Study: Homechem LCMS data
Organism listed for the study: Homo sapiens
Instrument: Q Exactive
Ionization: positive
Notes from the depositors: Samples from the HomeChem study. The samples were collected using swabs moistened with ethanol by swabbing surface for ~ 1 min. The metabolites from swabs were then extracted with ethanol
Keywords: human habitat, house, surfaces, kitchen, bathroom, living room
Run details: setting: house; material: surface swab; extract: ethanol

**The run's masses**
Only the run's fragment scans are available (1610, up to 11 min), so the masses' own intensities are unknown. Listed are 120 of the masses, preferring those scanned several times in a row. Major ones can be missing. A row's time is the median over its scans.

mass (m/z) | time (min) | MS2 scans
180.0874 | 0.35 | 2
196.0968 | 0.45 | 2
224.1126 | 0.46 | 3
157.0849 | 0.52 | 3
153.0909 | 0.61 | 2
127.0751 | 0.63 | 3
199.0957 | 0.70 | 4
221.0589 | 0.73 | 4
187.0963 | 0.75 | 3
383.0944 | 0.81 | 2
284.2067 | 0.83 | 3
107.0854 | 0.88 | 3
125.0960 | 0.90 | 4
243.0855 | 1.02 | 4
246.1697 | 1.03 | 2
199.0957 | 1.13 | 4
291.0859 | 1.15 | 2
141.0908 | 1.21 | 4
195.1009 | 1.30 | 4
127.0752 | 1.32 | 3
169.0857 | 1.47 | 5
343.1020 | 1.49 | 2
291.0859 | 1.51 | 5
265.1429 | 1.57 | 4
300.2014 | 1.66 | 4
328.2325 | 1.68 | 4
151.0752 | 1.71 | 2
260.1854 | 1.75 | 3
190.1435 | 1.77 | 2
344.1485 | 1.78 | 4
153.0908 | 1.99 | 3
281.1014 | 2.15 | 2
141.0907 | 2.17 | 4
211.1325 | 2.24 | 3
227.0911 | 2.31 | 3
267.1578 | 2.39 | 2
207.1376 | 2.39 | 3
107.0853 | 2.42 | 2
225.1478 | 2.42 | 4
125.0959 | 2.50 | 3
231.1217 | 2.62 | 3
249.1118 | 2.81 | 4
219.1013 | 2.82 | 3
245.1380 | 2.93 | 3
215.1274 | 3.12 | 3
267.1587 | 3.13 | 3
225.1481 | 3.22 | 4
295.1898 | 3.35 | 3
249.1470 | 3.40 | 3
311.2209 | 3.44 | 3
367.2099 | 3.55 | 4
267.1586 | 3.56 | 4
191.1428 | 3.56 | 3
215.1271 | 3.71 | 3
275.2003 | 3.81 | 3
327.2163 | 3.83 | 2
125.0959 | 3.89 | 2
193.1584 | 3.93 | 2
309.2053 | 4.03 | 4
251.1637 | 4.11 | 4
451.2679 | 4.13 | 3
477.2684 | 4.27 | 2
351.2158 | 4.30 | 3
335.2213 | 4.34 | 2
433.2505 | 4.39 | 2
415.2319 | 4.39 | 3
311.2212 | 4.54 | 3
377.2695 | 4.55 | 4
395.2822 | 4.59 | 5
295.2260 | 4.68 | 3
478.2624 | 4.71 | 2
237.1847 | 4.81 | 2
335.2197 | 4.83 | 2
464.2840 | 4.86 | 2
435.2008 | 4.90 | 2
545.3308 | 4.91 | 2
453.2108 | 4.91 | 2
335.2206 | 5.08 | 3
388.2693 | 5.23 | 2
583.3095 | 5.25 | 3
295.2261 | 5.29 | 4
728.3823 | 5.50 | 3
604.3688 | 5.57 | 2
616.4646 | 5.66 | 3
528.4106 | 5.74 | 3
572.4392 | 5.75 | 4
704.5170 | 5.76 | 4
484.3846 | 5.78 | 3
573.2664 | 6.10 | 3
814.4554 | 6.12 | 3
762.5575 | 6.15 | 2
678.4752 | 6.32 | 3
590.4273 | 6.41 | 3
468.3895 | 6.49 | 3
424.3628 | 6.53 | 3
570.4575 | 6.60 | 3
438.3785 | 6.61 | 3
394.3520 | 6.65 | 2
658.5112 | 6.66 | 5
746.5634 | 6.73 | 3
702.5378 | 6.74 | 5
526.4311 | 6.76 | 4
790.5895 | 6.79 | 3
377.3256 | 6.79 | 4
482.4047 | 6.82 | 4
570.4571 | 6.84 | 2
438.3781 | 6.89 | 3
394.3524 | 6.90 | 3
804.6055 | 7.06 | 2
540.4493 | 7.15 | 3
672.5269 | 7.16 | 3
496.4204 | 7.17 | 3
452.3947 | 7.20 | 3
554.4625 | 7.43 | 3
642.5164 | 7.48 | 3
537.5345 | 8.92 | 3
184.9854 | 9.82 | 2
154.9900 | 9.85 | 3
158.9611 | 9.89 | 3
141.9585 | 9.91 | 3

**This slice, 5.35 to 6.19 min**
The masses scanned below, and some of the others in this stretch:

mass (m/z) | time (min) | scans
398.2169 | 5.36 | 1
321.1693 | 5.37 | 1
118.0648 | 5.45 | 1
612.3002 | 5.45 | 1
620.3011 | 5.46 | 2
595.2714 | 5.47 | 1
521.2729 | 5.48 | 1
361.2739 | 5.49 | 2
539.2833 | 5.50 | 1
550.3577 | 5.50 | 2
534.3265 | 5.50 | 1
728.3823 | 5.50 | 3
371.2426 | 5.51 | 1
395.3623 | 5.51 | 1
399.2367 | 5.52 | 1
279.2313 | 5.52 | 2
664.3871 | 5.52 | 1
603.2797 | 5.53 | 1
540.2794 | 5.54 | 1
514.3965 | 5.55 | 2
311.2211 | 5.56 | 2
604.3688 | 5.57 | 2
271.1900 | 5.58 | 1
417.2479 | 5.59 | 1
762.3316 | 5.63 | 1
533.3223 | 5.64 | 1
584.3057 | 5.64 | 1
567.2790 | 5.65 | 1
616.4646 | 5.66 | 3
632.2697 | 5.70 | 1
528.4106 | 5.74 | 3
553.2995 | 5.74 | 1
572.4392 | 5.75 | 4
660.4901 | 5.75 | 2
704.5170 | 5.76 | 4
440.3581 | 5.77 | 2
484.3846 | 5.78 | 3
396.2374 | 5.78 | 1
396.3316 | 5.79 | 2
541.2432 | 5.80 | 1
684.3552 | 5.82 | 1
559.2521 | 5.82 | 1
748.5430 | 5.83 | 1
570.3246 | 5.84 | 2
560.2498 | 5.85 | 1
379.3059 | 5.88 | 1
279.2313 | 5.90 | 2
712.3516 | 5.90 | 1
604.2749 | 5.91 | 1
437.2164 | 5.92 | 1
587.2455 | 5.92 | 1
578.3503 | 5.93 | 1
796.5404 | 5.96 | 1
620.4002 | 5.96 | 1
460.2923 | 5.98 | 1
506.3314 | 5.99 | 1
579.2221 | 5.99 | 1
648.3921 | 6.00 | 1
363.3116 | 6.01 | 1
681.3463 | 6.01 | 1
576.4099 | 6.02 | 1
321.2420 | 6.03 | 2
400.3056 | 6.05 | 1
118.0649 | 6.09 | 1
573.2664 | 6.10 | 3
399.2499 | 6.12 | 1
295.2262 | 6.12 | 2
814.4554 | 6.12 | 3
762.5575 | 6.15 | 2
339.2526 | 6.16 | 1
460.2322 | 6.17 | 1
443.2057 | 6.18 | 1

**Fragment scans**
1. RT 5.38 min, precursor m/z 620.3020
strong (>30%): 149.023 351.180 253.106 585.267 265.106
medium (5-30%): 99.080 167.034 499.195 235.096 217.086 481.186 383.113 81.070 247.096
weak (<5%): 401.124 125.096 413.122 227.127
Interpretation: Fragments with one fitting formula: 99.080 C6H11O+, 81.070 C6H9+.

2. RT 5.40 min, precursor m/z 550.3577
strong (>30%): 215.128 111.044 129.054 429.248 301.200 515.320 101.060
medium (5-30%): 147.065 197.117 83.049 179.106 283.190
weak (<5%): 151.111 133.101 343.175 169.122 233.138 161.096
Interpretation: Likely formula C27H48O10 ([M+NH4]+, ion C27H52NO10+).
Fragment ions: 515.320 = C27H47O9+; 301.200 = C16H29O5+; 283.190 = C16H27O4+; 215.128 = C11H19O4+; 197.117 = C11H17O3+; 179.106 = C11H15O2+; 147.065 = C6H11O4+; 129.054 = C6H9O3+; 111.044 = C6H7O2+; 101.060 = C5H9O2+; 83.049 = C5H7O+

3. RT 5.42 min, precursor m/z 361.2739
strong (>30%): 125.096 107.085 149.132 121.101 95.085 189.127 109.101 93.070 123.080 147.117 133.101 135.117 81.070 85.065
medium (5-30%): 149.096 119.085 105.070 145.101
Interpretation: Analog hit: FA 18:4 ethyl ester | [M+H]+ | delta +56.0262 | +C3H4O. Formula C23H36O3, [M+H]+. The formula is firmer than the structure.
Fragment ions: 189.127 = C13H17O+; 149.132 = C11H17+; 149.096 = C10H13O+; 147.117 = C11H15+; 145.101 = C11H13+; 135.117 = C10H15+; 133.101 = C10H13+; 125.096 = C8H13O+; 123.080 = C8H11O+; 121.101 = C9H13+; 119.085 = C9H11+; 109.101 = C8H13+; 107.085 = C8H11+; 105.070 = C8H9+; 95.085 = C7H11+; 93.070 = C7H9+; 85.065 = C5H9O+; 81.070 = C6H9+

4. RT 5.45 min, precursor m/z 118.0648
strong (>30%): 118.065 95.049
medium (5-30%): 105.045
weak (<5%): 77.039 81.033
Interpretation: Tentative composition C8H8N+.

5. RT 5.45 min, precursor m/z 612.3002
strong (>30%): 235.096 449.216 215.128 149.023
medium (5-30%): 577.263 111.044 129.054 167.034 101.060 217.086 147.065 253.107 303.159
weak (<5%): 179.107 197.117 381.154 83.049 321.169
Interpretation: Tentative composition C30H46NO12+.
Fragment ions: 577.263 = C30H41O11+; 449.216 = C24H33O8+; 303.159 = C18H23O4+; 253.107 = C13H17O5+; 235.096 = C13H15O4+; 217.086 = C13H13O3+; 215.128 = C11H19O4+; 197.117 = C11H17O3+; 179.107 = C11H15O2+; 167.034 = C8H7O4+; 149.023 = C8H5O3+; 147.065 = C6H11O4+; 129.054 = C6H9O3+; 111.044 = C6H7O2+; 101.060 = C5H9O2+

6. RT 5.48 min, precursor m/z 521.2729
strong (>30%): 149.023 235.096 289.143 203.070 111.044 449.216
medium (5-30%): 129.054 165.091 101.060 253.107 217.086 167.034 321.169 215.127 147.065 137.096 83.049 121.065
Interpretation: Precursor ion composition C28H41O9+; no structure assigned.
Fragment ions: 449.216 = C24H33O8+; 321.169 = C18H25O5+; 289.143 = C17H21O4+; 253.107 = C13H17O5+; 235.096 = C13H15O4+; 217.086 = C13H13O3+; 215.127 = C11H19O4+; 203.070 = C12H11O3+; 167.034 = C8H7O4+; 165.091 = C10H13O2+; 149.023 = C8H5O3+; 147.065 = C6H11O4+; 137.096 = C9H13O+; 129.054 = C6H9O3+; 121.065 = C8H9O+; 111.044 = C6H7O2+; 101.060 = C5H9O2+; 83.049 = C5H7O+

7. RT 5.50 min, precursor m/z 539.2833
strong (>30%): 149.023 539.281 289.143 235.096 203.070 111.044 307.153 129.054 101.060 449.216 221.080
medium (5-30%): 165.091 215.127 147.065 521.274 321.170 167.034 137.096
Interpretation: Tentative composition C28H43O10+. Another ion of the same compound would help confirm this.
Fragment ions: 539.281 = C28H43O10+ precursor; 521.274 = C28H41O9+; 449.216 = C24H33O8+; 321.170 = C18H25O5+; 307.153 = C17H23O5+; 289.143 = C17H21O4+; 235.096 = C13H15O4+; 221.080 = C12H13O4+; 215.127 = C11H19O4+; 203.070 = C12H11O3+; 167.034 = C8H7O4+; 165.091 = C10H13O2+; 149.023 = C8H5O3+; 147.065 = C6H11O4+; 137.096 = C9H13O+; 129.054 = C6H9O3+; 111.044 = C6H7O2+; 101.060 = C5H9O2+

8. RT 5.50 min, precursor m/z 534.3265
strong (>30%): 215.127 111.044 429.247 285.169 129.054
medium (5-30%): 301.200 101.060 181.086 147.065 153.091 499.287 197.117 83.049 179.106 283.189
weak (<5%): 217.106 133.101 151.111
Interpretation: Likely formula C26H44O10 ([M+NH4]+, ion C26H48NO10+).
Fragment ions: 429.247 = C22H37O8+; 301.200 = C16H29O5+; 285.169 = C15H25O5+; 283.189 = C16H27O4+; 217.106 = C10H17O5+; 215.127 = C11H19O4+; 197.117 = C11H17O3+; 181.086 = C10H13O3+; 179.106 = C11H15O2+; 153.091 = C9H13O2+; 147.065 = C6H11O4+; 133.101 = C10H13+; 129.054 = C6H9O3+; 111.044 = C6H7O2+; 101.060 = C5H9O2+; 83.049 = C5H7O+

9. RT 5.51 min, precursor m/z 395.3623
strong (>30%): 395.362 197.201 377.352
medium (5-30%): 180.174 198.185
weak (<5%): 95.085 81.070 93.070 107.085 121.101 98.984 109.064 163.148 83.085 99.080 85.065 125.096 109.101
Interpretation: Tentative composition C24H47N2O2+.
Fragment ions: 395.362 = C24H47N2O2+ precursor; 377.352 = C24H45N2O+; 198.185 = C12H24NO+; 197.201 = C12H25N2+; 180.174 = C12H22N+; 95.085 = C7H11+; 93.070 = C7H9+; 81.070 = C6H9+

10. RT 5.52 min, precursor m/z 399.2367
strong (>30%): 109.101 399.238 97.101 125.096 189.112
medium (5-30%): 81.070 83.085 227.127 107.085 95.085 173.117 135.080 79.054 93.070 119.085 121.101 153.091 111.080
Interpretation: Ion formula C21H35O7+; adduct and structure open. Possibly formed in the source.
Fragment ions: 399.238 = C21H35O7+ precursor; 227.127 = C12H19O4+; 189.112 = C9H17O4+; 173.117 = C9H17O3+; 153.091 = C9H13O2+; 135.080 = C9H11O+; 125.096 = C8H13O+; 121.101 = C9H13+; 119.085 = C9H11+; 111.080 = C7H11O+; 109.101 = C8H13+; 107.085 = C8H11+; 97.101 = C7H13+; 95.085 = C7H11+; 93.070 = C7H9+; 83.085 = C6H11+; 81.070 = C6H9+; 79.054 = C6H7+

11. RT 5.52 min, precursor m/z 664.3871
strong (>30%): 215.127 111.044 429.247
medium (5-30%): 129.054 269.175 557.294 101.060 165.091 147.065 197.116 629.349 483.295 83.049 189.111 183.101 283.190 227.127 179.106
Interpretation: Likely formula C32H54O13 ([M+NH4]+, ion C32H58NO13+).
Fragment ions: 483.295 = C26H43O8+; 429.247 = C22H37O8+; 283.190 = C16H27O4+; 269.175 = C15H25O4+; 227.127 = C12H19O4+; 215.127 = C11H19O4+; 197.116 = C11H17O3+; 189.111 = C9H17O4+; 183.101 = C10H15O3+; 179.106 = C11H15O2+; 165.091 = C10H13O2+; 147.065 = C6H11O4+; 129.054 = C6H9O3+; 111.044 = C6H7O2+; 101.060 = C5H9O2+; 83.049 = C5H7O+

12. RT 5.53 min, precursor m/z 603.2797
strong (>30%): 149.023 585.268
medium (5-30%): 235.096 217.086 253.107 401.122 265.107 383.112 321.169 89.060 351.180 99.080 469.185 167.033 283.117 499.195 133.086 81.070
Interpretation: Likely formula C32H42O11 ([M+H]+, ion C32H43O11+).
Fragment ions: 585.268 = C32H41O10+; 499.195 = C27H31O9+; 469.185 = C26H29O8+; 401.122 = C21H21O8+; 383.112 = C21H19O7+; 351.180 = C19H27O6+; 321.169 = C18H25O5+; 283.117 = C14H19O6+; 265.107 = C14H17O5+; 253.107 = C13H17O5+; 235.096 = C13H15O4+; 217.086 = C13H13O3+; 167.033 = C8H7O4+; 149.023 = C8H5O3+; 133.086 = C6H13O3+; 99.080 = C6H11O+; 89.060 = C4H9O2+; 81.070 = C6H9+

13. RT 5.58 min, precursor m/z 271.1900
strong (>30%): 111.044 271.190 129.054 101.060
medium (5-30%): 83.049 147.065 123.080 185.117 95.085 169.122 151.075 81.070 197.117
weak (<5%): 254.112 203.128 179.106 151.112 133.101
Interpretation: Ion formula C15H27O4+; adduct and structure open.
Fragment ions: 271.190 = C15H27O4+ precursor; 197.117 = C11H17O3+; 185.117 = C10H17O3+; 169.122 = C10H17O2+; 147.065 = C6H11O4+; 129.054 = C6H9O3+; 123.080 = C8H11O+; 111.044 = C6H7O2+; 101.060 = C5H9O2+; 95.085 = C7H11+; 83.049 = C5H7O+; 81.070 = C6H9+

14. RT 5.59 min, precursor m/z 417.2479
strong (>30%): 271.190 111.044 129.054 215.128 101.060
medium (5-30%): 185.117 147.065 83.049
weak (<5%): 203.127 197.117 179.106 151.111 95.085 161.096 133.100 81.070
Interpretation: Likely formula C21H36O8 ([M+H]+, ion C21H37O8+).
Fragment ions: 271.190 = C15H27O4+; 215.128 = C11H19O4+; 203.127 = C10H19O4+; 185.117 = C10H17O3+; 147.065 = C6H11O4+; 129.054 = C6H9O3+; 111.044 = C6H7O2+; 101.060 = C5H9O2+; 83.049 = C5H7O+

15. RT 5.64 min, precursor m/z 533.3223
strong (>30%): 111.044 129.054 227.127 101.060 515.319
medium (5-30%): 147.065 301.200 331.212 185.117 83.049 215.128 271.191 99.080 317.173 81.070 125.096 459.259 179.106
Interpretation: Ranked ion formulas (unconfirmed): C29H45N2O7+, score 0.18. Fragments with one fitting formula: 147.065 C6H11O4+, 129.054 C6H9O3+, 125.096 C8H13O+, 111.044 C6H7O2+, 101.060 C5H9O2+, 99.080 C6H11O+, 83.049 C5H7O+, 81.070 C6H9+.

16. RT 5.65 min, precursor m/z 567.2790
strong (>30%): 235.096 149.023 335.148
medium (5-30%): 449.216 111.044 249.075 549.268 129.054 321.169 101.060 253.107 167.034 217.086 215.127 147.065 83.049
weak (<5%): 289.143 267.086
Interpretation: Tentative composition C29H43O11+.
Fragment ions: 549.268 = C29H41O10+; 449.216 = C24H33O8+; 335.148 = C18H23O6+; 321.169 = C18H25O5+; 289.143 = C17H21O4+; 267.086 = C13H15O6+; 253.107 = C13H17O5+; 249.075 = C13H13O5+; 235.096 = C13H15O4+; 217.086 = C13H13O3+; 215.127 = C11H19O4+; 167.034 = C8H7O4+; 149.023 = C8H5O3+; 147.065 = C6H11O4+; 129.054 = C6H9O3+; 111.044 = C6H7O2+; 101.060 = C5H9O2+; 83.049 = C5H7O+

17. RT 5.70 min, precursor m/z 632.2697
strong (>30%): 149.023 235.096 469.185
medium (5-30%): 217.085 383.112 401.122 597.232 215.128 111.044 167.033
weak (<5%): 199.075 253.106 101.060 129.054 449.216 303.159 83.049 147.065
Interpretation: Likely formula C32H38O12 ([M+NH4]+, ion C32H42NO12+). Likely class: Carboxylic acids and derivatives.
Fragment ions: 597.232 = C32H37O11+; 469.185 = C26H29O8+; 401.122 = C21H21O8+; 383.112 = C21H19O7+; 235.096 = C13H15O4+; 217.085 = C13H13O3+; 215.128 = C11H19O4+; 199.075 = C13H11O2+; 167.033 = C8H7O4+; 149.023 = C8H5O3+; 111.044 = C6H7O2+

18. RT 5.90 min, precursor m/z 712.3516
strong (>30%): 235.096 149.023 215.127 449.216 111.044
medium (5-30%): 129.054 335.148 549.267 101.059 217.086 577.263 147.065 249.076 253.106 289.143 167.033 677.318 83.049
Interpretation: Ranked ion formulas (unconfirmed): C35H54NO14+, score 0.21. Fragments with one fitting formula: 147.065 C6H11O4+, 129.054 C6H9O3+, 111.044 C6H7O2+, 101.059 C5H9O2+, 83.049 C5H7O+.

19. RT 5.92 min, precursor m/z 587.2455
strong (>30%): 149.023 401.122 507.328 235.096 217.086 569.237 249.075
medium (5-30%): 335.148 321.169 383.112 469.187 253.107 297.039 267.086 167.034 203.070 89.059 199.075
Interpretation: Tentative composition C31H39O11+.
Fragment ions: 569.237 = C31H37O10+; 469.187 = C26H29O8+; 401.122 = C21H21O8+; 383.112 = C21H19O7+; 335.148 = C18H23O6+; 321.169 = C18H25O5+; 297.039 = C16H9O6+; 267.086 = C13H15O6+; 253.107 = C13H17O5+; 249.075 = C13H13O5+; 235.096 = C13H15O4+; 217.086 = C13H13O3+; 203.070 = C12H11O3+; 199.075 = C13H11O2+; 167.034 = C8H7O4+; 149.023 = C8H5O3+; 89.059 = C4H9O2+

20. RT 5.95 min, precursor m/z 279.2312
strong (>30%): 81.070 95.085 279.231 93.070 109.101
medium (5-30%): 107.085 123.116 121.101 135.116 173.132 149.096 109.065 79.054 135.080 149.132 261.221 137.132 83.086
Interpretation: Ion formula C18H31O2+; adduct and structure open. Likely class: Fatty Acyls. Possibly formed in the source.
Fragment ions: 279.231 = C18H31O2+ precursor; 261.221 = C18H29O+; 149.132 = C11H17+; 149.096 = C10H13O+; 137.132 = C10H17+; 135.116 = C10H15+; 135.080 = C9H11O+; 123.116 = C9H15+; 121.101 = C9H13+; 109.101 = C8H13+; 109.065 = C7H9O+; 107.085 = C8H11+; 95.085 = C7H11+; 93.070 = C7H9+; 83.086 = C6H11+; 81.070 = C6H9+; 79.054 = C6H7+

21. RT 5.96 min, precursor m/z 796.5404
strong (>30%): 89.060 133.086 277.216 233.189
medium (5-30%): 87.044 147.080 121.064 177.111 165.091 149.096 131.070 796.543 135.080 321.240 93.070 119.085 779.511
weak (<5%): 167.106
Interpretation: Likely formula C40H74O14 ([M+NH4]+, ion C40H78NO14+). Likely class: Benzene and substituted derivatives.
Structure candidates for C40H74O14 [M+NH4]+, most likely first: Triton X-100.13, CC(C)(C)CC(C)(C)c1ccc(OCCOCCOCCOCCOCCOCCOCCOCCOCCOCCOCCOCCOCCO)cc1, p=48%; CCCCCCCCc1ccc(OCCOCCOCCOCCOCCOCCOCCOCCOCCOCCOCCOCCOCCO)cc1, p=15%; something else, p=37%
Fragment ions: 796.543 = C40H78NO14+ precursor; 779.511 = C40H75O14+; 277.216 = C18H29O2+; 233.189 = C16H25O+; 177.111 = C8H17O4+; 167.106 = C10H15O2+; 165.091 = C10H13O2+; 149.096 = C10H13O+; 147.080 = C10H11O+; 135.080 = C9H11O+; 133.086 = C6H13O3+; 131.070 = C6H11O3+; 121.064 = C8H9O+; 119.085 = C9H11+; 93.070 = C7H9+; 89.060 = C4H9O2+; 87.044 = C4H7O2+

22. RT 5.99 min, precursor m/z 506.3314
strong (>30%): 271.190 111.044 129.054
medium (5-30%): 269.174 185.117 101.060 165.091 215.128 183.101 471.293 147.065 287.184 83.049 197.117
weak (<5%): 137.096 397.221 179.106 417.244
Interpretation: Likely formula C25H44O9 ([M+NH4]+, ion C25H48NO9+).
Fragment ions: 287.184 = C15H27O5+; 271.190 = C15H27O4+; 269.174 = C15H25O4+; 215.128 = C11H19O4+; 197.117 = C11H17O3+; 185.117 = C10H17O3+; 183.101 = C10H15O3+; 165.091 = C10H13O2+; 147.065 = C6H11O4+; 137.096 = C9H13O+; 129.054 = C6H9O3+; 111.044 = C6H7O2+; 101.060 = C5H9O2+; 83.049 = C5H7O+

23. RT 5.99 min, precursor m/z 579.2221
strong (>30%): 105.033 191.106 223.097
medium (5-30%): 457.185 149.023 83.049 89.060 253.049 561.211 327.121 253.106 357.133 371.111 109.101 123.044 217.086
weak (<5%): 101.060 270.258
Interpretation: Ranked ion formulas (unconfirmed): C33H31N4O6+, score 0.10. Fragments with one fitting formula: 123.044 C7H7O2+, 109.101 C8H13+, 89.060 C4H9O2+, 83.049 C5H7O+.

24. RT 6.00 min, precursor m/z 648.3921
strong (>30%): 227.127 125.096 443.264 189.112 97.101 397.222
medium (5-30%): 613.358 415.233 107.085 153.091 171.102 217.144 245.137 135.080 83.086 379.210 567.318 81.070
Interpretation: Likely formula C32H54O12 ([M+NH4]+, ion C32H58NO12+).
Fragment ions: 613.358 = C32H53O11+; 443.264 = C23H39O8+; 415.233 = C21H35O8+; 397.222 = C21H33O7+; 227.127 = C12H19O4+; 217.144 = C11H21O4+; 189.112 = C9H17O4+; 171.102 = C9H15O3+; 153.091 = C9H13O2+; 135.080 = C9H11O+; 125.096 = C8H13O+; 107.085 = C8H11+; 97.101 = C7H13+; 83.086 = C6H11+; 81.070 = C6H9+

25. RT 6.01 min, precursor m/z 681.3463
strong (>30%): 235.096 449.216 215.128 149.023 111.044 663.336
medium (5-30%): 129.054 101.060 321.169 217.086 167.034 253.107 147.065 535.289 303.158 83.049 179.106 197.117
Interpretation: Ranked ion formulas (unconfirmed): C35H53O13+, score 0.88. If right, neutral C35H52O13, [M+H]+. Under C35H53O13+: peaks explained: 663.336 C35H51O12+, 535.289 C29H43O9+, 449.216 C24H33O8+, 321.169 C18H25O5+, 303.158 C18H23O4+, 253.107 C13H17O5+, 235.096 C13H15O4+, 217.086 C13H13O3+, 215.128 C11H19O4+, 197.117 C11H17O3+, 179.106 C11H15O2+, 167.034 C8H7O4+, 149.023 C8H5O3+, 147.065 C6H11O4+, 129.054 C6H9O3+, 111.044 C6H7O2+, 101.060 C5H9O2+, 83.049 C5H7O+. Losses from the precursor: H2O to 663.336, C6H10O4 to 535.289.

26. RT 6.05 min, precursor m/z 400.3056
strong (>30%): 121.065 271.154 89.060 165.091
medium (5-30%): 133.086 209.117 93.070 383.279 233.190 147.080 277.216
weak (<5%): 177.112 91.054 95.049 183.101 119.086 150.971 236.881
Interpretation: Ion formula C22H42NO5+; adduct and structure open. Likely class: Benzene and substituted derivatives.
Fragment ions: 383.279 = C22H39O5+; 271.154 = C14H23O5+; 209.117 = C12H17O3+; 165.091 = C10H13O2+; 147.080 = C10H11O+; 121.065 = C8H9O+; 93.070 = C7H9+

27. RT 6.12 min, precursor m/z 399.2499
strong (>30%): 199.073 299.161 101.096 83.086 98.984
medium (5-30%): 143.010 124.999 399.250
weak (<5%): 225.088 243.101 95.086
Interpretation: Level 2: Tri(butoxyethyl)phosphate | C18H39O7P | [M+H]+ | CCCCOCCOP(=O)(OCCOCCCC)OCCOCCCC. Compound class: Organic phosphoric acids and derivatives.
Fragment ions: 399.250 = C18H40O7P+ precursor; 299.161 = C12H28O6P+; 225.088 = C8H18O5P+; 199.073 = C6H16O5P+; 143.010 = C2H8O5P+; 124.999 = C2H6O4P+; 101.096 = C6H13O+; 98.984 = H4O4P+; 83.086 = C6H11+

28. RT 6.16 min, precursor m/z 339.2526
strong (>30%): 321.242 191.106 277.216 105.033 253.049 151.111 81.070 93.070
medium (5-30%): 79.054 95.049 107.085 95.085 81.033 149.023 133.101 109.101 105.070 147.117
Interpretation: Likely formula C20H34O4 ([M+H]+, ion C20H35O4+).
Fragment ions: 321.242 = C20H33O3+; 277.216 = C18H29O2+; 151.111 = C10H15O+; 147.117 = C11H15+; 133.101 = C10H13+; 109.101 = C8H13+; 107.085 = C8H11+; 105.070 = C8H9+; 105.033 = C7H5O+; 95.085 = C7H11+; 95.049 = C6H7O+; 93.070 = C7H9+; 81.070 = C6H9+; 81.033 = C5H5O+; 79.054 = C6H7+

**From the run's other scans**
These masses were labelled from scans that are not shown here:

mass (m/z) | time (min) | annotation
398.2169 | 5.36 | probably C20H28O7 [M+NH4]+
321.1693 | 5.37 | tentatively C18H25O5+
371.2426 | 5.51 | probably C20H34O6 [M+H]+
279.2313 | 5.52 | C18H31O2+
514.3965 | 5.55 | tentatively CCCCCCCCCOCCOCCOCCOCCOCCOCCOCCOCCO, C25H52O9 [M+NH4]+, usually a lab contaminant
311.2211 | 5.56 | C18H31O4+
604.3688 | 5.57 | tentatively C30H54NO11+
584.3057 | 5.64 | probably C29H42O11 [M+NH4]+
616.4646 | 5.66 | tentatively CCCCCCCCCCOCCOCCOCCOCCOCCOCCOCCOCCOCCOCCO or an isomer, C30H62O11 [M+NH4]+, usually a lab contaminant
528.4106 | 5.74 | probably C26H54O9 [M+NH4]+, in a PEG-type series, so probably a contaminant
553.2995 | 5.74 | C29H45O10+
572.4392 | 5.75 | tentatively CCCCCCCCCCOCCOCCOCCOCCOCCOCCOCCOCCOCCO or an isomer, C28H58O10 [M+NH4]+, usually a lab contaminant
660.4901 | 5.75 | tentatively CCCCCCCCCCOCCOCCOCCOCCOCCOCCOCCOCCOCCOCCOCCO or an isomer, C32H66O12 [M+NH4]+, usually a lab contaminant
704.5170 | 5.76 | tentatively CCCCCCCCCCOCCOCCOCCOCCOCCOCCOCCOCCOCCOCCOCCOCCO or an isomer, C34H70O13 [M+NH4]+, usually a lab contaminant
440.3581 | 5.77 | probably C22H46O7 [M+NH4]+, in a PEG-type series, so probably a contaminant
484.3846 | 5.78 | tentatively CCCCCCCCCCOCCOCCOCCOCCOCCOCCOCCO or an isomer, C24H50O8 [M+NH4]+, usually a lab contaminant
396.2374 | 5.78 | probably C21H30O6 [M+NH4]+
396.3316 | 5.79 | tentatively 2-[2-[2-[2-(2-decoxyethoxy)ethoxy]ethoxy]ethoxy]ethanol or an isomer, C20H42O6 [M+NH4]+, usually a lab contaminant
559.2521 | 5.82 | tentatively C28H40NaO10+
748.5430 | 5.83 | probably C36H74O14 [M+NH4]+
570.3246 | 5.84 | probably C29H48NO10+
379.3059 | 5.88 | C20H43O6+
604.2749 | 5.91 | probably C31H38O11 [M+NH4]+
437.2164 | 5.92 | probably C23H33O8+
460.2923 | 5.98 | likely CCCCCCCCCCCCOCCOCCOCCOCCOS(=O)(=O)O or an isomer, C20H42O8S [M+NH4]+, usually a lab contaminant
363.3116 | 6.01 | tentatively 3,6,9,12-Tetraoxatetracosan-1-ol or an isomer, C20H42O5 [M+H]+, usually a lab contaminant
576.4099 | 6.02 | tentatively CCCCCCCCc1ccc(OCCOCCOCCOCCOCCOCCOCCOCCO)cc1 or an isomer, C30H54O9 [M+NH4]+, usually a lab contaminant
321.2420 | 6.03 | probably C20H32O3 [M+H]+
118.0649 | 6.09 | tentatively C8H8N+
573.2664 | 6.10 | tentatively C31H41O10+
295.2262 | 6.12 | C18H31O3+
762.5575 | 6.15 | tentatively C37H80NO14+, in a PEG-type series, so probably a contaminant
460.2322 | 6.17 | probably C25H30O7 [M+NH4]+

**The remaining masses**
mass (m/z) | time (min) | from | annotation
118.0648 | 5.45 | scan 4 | tentatively C8H8N+
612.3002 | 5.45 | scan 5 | tentatively C30H46NO12+
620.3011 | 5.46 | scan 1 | not assigned
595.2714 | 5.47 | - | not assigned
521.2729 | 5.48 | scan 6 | C28H41O9+
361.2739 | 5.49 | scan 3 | probably C23H36O3 [M+H]+
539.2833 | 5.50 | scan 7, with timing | tentatively C28H43O10+, though it may just be [M+Na]+ of the molecule that gives 534.3265 (C26H44O10)
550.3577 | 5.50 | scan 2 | probably C27H48O10 [M+NH4]+
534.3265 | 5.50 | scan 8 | probably C26H44O10 [M+NH4]+
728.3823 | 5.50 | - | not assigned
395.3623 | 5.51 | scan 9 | tentatively C24H47N2O2+
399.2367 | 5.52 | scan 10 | C21H35O7+
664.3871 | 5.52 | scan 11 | probably C32H54O13 [M+NH4]+
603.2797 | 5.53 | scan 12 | probably C32H42O11 [M+H]+
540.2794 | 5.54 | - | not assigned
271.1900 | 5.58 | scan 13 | C15H27O4+
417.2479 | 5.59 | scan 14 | probably C21H36O8 [M+H]+
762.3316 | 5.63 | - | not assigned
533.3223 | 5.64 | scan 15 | not assigned
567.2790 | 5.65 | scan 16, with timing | probably [M+H]+ of the molecule that gives 584.3057 (C29H42O11)
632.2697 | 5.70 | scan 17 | probably C32H38O12 [M+NH4]+
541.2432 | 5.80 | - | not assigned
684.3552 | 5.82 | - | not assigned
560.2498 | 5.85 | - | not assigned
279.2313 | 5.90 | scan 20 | C18H31O2+
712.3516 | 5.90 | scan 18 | not assigned
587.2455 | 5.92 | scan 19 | tentatively C31H39O11+
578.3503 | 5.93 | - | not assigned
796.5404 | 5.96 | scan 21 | probably C40H74O14 [M+NH4]+
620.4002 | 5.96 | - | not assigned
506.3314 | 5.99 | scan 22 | probably C25H44O9 [M+NH4]+
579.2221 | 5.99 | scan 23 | not assigned
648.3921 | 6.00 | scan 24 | probably C32H54O12 [M+NH4]+
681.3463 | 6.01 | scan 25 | not assigned
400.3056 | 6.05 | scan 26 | C22H42NO5+
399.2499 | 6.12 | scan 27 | putatively Tri(butoxyethyl)phosphate, C18H39O7P [M+H]+, usually a lab contaminant
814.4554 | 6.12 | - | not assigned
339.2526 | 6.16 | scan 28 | probably C20H34O4 [M+H]+
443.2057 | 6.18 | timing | probably [M+H]+ of the molecule that gives 460.2322 (C25H30O7)

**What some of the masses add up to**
- At 5.64 min, 2 masses probably come from one molecule, C29H42O11: 584.3057 [M+NH4]+ and 567.2790 [M+H]+.
- At 6.17 min, 2 masses probably come from one molecule, C25H30O7: 460.2322 [M+NH4]+ and 443.2057 [M+H]+.